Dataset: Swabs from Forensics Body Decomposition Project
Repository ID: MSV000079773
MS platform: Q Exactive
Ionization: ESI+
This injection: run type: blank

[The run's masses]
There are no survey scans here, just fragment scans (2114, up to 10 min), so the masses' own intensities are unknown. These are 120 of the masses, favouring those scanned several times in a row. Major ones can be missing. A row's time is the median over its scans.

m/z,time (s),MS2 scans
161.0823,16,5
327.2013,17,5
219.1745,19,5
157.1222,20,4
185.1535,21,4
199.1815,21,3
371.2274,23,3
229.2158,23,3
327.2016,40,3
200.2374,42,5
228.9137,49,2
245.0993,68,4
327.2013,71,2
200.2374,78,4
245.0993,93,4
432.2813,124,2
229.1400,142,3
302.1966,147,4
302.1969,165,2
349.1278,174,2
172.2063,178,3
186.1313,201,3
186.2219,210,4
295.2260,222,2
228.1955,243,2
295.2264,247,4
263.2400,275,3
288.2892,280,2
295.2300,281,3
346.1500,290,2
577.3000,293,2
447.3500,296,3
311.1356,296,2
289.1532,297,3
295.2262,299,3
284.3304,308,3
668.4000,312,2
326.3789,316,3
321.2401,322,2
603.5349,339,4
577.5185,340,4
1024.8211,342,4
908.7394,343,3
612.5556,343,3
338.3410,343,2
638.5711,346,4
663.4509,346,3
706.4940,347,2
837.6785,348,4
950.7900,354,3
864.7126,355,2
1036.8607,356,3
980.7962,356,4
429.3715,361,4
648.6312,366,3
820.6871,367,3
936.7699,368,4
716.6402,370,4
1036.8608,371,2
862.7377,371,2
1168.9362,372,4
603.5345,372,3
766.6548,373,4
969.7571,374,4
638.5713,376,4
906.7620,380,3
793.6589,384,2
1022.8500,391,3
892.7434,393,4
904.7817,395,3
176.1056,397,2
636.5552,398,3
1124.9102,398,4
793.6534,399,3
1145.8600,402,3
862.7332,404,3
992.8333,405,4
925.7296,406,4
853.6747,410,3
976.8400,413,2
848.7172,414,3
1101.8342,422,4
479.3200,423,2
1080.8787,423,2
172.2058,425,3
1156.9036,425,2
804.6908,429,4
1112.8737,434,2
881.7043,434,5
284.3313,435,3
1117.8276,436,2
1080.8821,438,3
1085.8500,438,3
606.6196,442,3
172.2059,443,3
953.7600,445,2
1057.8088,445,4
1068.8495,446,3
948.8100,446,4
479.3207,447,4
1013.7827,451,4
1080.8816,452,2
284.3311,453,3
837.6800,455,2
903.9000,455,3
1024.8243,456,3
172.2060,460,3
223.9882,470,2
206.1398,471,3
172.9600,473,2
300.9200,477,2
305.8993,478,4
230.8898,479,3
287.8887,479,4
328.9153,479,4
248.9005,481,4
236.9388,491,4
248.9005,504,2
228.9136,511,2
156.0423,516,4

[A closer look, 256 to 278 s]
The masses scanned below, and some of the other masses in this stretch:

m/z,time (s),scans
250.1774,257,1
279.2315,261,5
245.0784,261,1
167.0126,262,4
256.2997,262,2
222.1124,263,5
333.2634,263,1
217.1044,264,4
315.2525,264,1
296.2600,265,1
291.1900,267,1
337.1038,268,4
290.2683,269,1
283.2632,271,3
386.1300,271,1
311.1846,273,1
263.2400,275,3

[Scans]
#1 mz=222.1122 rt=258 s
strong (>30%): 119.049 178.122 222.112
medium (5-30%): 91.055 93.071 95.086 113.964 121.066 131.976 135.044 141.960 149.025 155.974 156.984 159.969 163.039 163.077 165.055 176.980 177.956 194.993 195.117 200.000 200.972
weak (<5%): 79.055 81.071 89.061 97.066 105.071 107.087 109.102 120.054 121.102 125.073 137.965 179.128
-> Composition C12H16NO3+; not identified further.

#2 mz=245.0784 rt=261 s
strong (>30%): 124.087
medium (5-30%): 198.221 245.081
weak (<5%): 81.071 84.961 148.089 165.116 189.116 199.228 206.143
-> Ion formula probably C12H14NaO4+. A better scan would help confirm this.

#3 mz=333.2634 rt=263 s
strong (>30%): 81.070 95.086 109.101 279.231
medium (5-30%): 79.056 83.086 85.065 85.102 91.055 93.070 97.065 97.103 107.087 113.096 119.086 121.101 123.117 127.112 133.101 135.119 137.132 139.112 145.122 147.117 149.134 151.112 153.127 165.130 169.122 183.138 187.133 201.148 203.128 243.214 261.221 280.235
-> Ion C18H37O5+, likely [M+H]+ of C18H36O5; structure open.
Ranked candidates for C18H36O5 [M+H]+:
- 9,11,12-trihydroxyoctadecanoic acid, CCCCCCC(O)C(O)CC(O)CCCCCCCC(=O)O 9%
- 10,11,12-trihydroxyoctadecanoic acid, CCCCCCC(O)C(O)C(O)CCCCCCCCC(=O)O 6%
- 9,10,12-trihydroxyoctadecanoic acid, CCCCCCC(O)CC(O)C(O)CCCCCCCC(=O)O 5%
- something else 80%
Peak assignments:
- 279.231 C18H31O2+
- 261.221 C18H29O+
- 203.128 C10H19O4+
- 201.148 C11H21O3+
- 187.133 C10H19O3+
- 183.138 C11H19O2+
- 169.122 C10H17O2+
- 153.127 C10H17O+
- 151.112 C10H15O+
- 147.117 C11H15+
- 145.122 C8H17O2+
- 139.112 C9H15O+
- 137.132 C10H17+
- 135.119 C10H15+
- 133.101 C10H13+
- 127.112 C8H15O+
- 123.117 C9H15+
- 121.101 C9H13+
- 119.086 C9H11+
- 113.096 C7H13O+
- 109.101 C8H13+
- 107.087 C8H11+
- 97.103 C7H13+
- 97.065 C6H9O+
- 95.086 C7H11+
- 93.070 C7H9+
- 91.055 C7H7+
- 85.102 C6H13+
- 85.065 C5H9O+
- 83.086 C6H11+
- 81.070 C6H9+
- 79.056 C6H7+

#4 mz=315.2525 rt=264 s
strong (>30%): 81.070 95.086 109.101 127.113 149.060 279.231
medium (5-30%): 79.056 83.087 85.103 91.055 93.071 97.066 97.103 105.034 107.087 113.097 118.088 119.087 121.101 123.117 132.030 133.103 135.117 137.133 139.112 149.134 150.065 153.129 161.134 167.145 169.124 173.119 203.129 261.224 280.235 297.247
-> Elutes with scan 3, and together they fit one molecule, C18H36O5, as [M+H]+ there and [M+H-H2O]+ here. Without that clue: Tentatively the lipid FA 18:1;O2 (C18H34O4, [M+H]+).
Peak assignments:
- 279.231 C18H31O2+
- 203.129 C10H19O4+
- 169.124 C10H17O2+
- 167.145 C11H19O+
- 161.134 C12H17+
- 149.134 C11H17+
- 139.112 C9H15O+
- 137.133 C10H17+
- 135.117 C10H15+
- 127.113 C8H15O+
- 123.117 C9H15+
- 121.101 C9H13+
- 119.087 C9H11+
- 113.097 C7H13O+
- 109.101 C8H13+
- 107.087 C8H11+
- 105.034 C7H5O+
- 97.103 C7H13+
- 97.066 C6H9O+
- 95.086 C7H11+
- 93.071 C7H9+
- 91.055 C7H7+
- 85.103 C6H13+
- 83.087 C6H11+
- 81.070 C6H9+
- 79.056 C6H7+

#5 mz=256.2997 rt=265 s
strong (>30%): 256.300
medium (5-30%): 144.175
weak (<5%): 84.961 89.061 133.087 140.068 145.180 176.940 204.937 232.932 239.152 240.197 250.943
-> Composition C17H38N+; not identified further. Likely class: Organonitrogen compounds. A better scan would help confirm this.
Peak assignments:
- 256.300 precursor
- 144.175 C9H22N+

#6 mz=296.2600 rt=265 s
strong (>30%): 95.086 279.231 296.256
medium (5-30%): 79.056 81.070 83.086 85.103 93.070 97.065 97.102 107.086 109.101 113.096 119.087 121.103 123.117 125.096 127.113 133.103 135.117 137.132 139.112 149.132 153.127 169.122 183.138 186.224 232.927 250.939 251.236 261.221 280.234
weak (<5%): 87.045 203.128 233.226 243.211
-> Tentative formulas, best first: C18H34NO2+, score 0.68. Assuming C18H34NO2+: fragments: 279.231 C18H31O2+, 261.221 C18H29O+, 251.236 C17H31O+, 243.211 C18H27+, 233.226 C17H29+, 183.138 C11H19O2+, 169.122 C10H17O2+, 153.127 C10H17O+, 149.132 C11H17+, 139.112 C9H15O+, 137.132 C10H17+, 135.117 C10H15+, 133.103 C10H13+, 125.096 C8H13O+, 123.117 C9H15+, 121.103 C9H13+, 119.087 C9H11+, 113.096 C7H13O+, 109.101 C8H13+, 107.086 C8H11+, 97.102 C7H13+, 97.065 C6H9O+, 95.086 C7H11+, 93.070 C7H9+, 87.045 C4H7O2+, 85.103 C6H13+, 83.086 C6H11+, 81.070 C6H9+, 79.056 C6H7+. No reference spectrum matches.

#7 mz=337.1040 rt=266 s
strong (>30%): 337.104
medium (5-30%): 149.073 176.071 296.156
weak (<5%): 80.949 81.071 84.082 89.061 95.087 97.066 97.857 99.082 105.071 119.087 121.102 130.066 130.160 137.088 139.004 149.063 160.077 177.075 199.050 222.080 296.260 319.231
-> Low-mass fragments fit 130.160 C8H20N+, 130.066 C9H8N+, 121.102 C9H13+, 105.071 C8H9+, 99.082 C6H11O+, 97.066 C6H9O+, 95.087 C7H11+, 89.061 C4H9O2+, 84.082 C5H10N+, 81.071 C6H9+. Often a marker: 130.066 (indole methylene); isomers are possible. No confident formula. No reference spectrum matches.

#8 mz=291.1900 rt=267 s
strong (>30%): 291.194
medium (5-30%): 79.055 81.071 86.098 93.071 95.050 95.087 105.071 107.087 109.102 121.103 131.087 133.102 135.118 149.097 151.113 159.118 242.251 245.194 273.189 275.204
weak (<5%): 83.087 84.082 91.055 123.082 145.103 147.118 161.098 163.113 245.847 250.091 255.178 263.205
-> Low-mass fragments fit 159.118 C12H15+, 147.118 C11H15+, 135.118 C10H15+, 133.102 C10H13+, 131.087 C10H11+, 121.103 C9H13+, 109.102 C8H13+, 107.087 C8H11+, 105.071 C8H9+, 95.087 C7H11+, 93.071 C7H9+, 91.055 C7H7+, 86.098 C5H12N+, 84.082 C5H10N+, 83.087 C6H11+, 81.071 C6H9+, 79.055 C6H7+. Often a marker: 91.055 (benzyl or tropylium), 86.098 (leucine or isoleucine immonium); isomers are possible. No confident formula. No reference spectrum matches.

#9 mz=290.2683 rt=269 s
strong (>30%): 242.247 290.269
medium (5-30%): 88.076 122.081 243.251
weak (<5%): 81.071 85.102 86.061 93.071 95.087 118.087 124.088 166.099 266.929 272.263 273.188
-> Ion C16H36NO3+, likely [M+H]+ of C16H35NO3; structure open. Likely class: Organonitrogen compounds.
Ranked candidates for C16H35NO3 [M+H]+:
- N,N-bis(2-hydroxyethyl)dodecan-1-amine oxide, CCCCCCCCCCCC[N+]([O-])(CCO)CCO 46%
- something else 54%
Peak assignments:
- 290.269 precursor
- 242.247 C15H32NO+
- 122.081 C4H12NO3+
- 118.087 C5H12NO2+
- 95.087 C7H11+
- 88.076 C4H10NO+
- 86.061 C4H8NO+

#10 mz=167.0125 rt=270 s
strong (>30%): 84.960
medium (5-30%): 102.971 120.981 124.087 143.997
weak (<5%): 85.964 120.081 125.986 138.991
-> Reads as inorganic or metal-containing ion.

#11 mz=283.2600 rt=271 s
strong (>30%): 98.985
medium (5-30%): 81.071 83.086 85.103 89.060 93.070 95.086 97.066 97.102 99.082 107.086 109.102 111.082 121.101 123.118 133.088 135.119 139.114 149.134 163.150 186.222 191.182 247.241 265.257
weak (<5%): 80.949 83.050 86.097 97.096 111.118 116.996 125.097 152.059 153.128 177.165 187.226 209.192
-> Low-mass fragments fit 83.086 C6H11+, 81.071 C6H9+. No confident formula. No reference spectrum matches.

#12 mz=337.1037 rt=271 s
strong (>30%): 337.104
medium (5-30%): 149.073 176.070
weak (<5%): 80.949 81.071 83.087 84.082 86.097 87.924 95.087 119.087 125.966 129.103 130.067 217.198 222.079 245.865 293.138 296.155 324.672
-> Low-mass fragments fit 119.087 C9H11+, 95.087 C7H11+, 86.097 C5H12N+, 84.082 C5H10N+, 83.087 C6H11+, 81.071 C6H9+. Tentative formulas, best first: C15H17N2O7+, score 0.18. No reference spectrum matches.

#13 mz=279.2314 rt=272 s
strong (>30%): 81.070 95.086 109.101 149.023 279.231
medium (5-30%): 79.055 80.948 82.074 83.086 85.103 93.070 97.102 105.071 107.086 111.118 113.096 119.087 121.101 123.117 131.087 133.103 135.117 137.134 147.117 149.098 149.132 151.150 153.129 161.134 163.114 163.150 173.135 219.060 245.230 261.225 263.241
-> Probably FA 18:3, C18H30O2, as [M+H]+.
Peak assignments:
- 279.231 precursor
- 163.150 C12H19+
- 153.129 C10H17O+
- 149.132 C11H17+
- 149.098 C10H13O+
- 147.117 C11H15+
- 137.134 C10H17+
- 135.117 C10H15+
- 133.103 C10H13+
- 131.087 C10H11+
- 123.117 C9H15+
- 121.101 C9H13+
- 119.087 C9H11+
- 113.096 C7H13O+
- 111.118 C8H15+
- 109.101 C8H13+
- 107.086 C8H11+
- 105.071 C8H9+
- 97.102 C7H13+
- 95.086 C7H11+
- 93.070 C7H9+
- 85.103 C6H13+
- 83.086 C6H11+
- 81.070 C6H9+
- 79.055 C6H7+

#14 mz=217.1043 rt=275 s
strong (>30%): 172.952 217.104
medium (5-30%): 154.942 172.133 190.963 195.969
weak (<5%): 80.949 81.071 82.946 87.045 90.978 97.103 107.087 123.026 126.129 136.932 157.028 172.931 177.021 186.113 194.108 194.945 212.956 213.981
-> Low-mass fragments fit 81.071 C6H9+. No confident formula. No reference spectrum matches.

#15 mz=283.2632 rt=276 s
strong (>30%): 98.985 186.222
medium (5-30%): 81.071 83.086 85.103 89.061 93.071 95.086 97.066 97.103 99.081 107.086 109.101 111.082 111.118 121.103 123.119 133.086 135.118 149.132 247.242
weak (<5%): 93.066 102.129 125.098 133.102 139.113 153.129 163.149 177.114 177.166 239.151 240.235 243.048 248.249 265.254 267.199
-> Composition C18H35O2+; not identified further. Some main peaks are unassigned, so the spectrum may be mixed.

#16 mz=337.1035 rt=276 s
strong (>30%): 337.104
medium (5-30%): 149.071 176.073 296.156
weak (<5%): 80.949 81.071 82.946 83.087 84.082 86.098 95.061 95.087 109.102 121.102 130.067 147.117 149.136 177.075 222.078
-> Low-mass fragments fit 147.117 C11H15+, 121.102 C9H13+, 109.102 C8H13+, 95.087 C7H11+, 95.061 C5H7N2+, 86.098 C5H12N+, 84.082 C5H10N+, 83.087 C6H11+, 81.071 C6H9+. Often a marker: 86.098 (leucine or isoleucine immonium); isomers are possible. No confident formula. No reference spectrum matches.

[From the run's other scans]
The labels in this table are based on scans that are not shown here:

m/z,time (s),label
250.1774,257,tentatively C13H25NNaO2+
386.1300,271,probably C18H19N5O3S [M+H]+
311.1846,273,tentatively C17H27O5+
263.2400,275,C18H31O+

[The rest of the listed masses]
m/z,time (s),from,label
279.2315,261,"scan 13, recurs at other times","likely FA 18:3, C18H30O2 [M+H]+ (perhaps background, or a peak's tail)"
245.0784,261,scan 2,tentatively C12H14NaO4+
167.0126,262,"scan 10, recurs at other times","probably an inorganic or metal-containing ion (perhaps background, or a peak's tail)"
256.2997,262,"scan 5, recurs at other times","probably C17H38N+ (perhaps background, or a peak's tail)"
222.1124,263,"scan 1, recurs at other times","probably C12H16NO3+ (perhaps background, or a peak's tail)"
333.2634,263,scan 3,probably C18H36O5 [M+H]+
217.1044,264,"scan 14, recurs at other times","no label (perhaps background, or a peak's tail)"
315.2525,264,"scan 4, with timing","tentatively FA 18:1;O2, C18H34O4 [M+H]+, though it may just be [M+H-H2O]+ of the molecule that gives 333.2634 (C18H36O5)"
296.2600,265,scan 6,no label
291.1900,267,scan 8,no label
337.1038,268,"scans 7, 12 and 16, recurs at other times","no label (perhaps background, or a peak's tail)"
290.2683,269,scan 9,probably C16H35NO3 [M+H]+
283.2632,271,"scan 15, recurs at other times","probably C18H35O2+ (the spectrum may be mixed) (perhaps background, or a peak's tail)"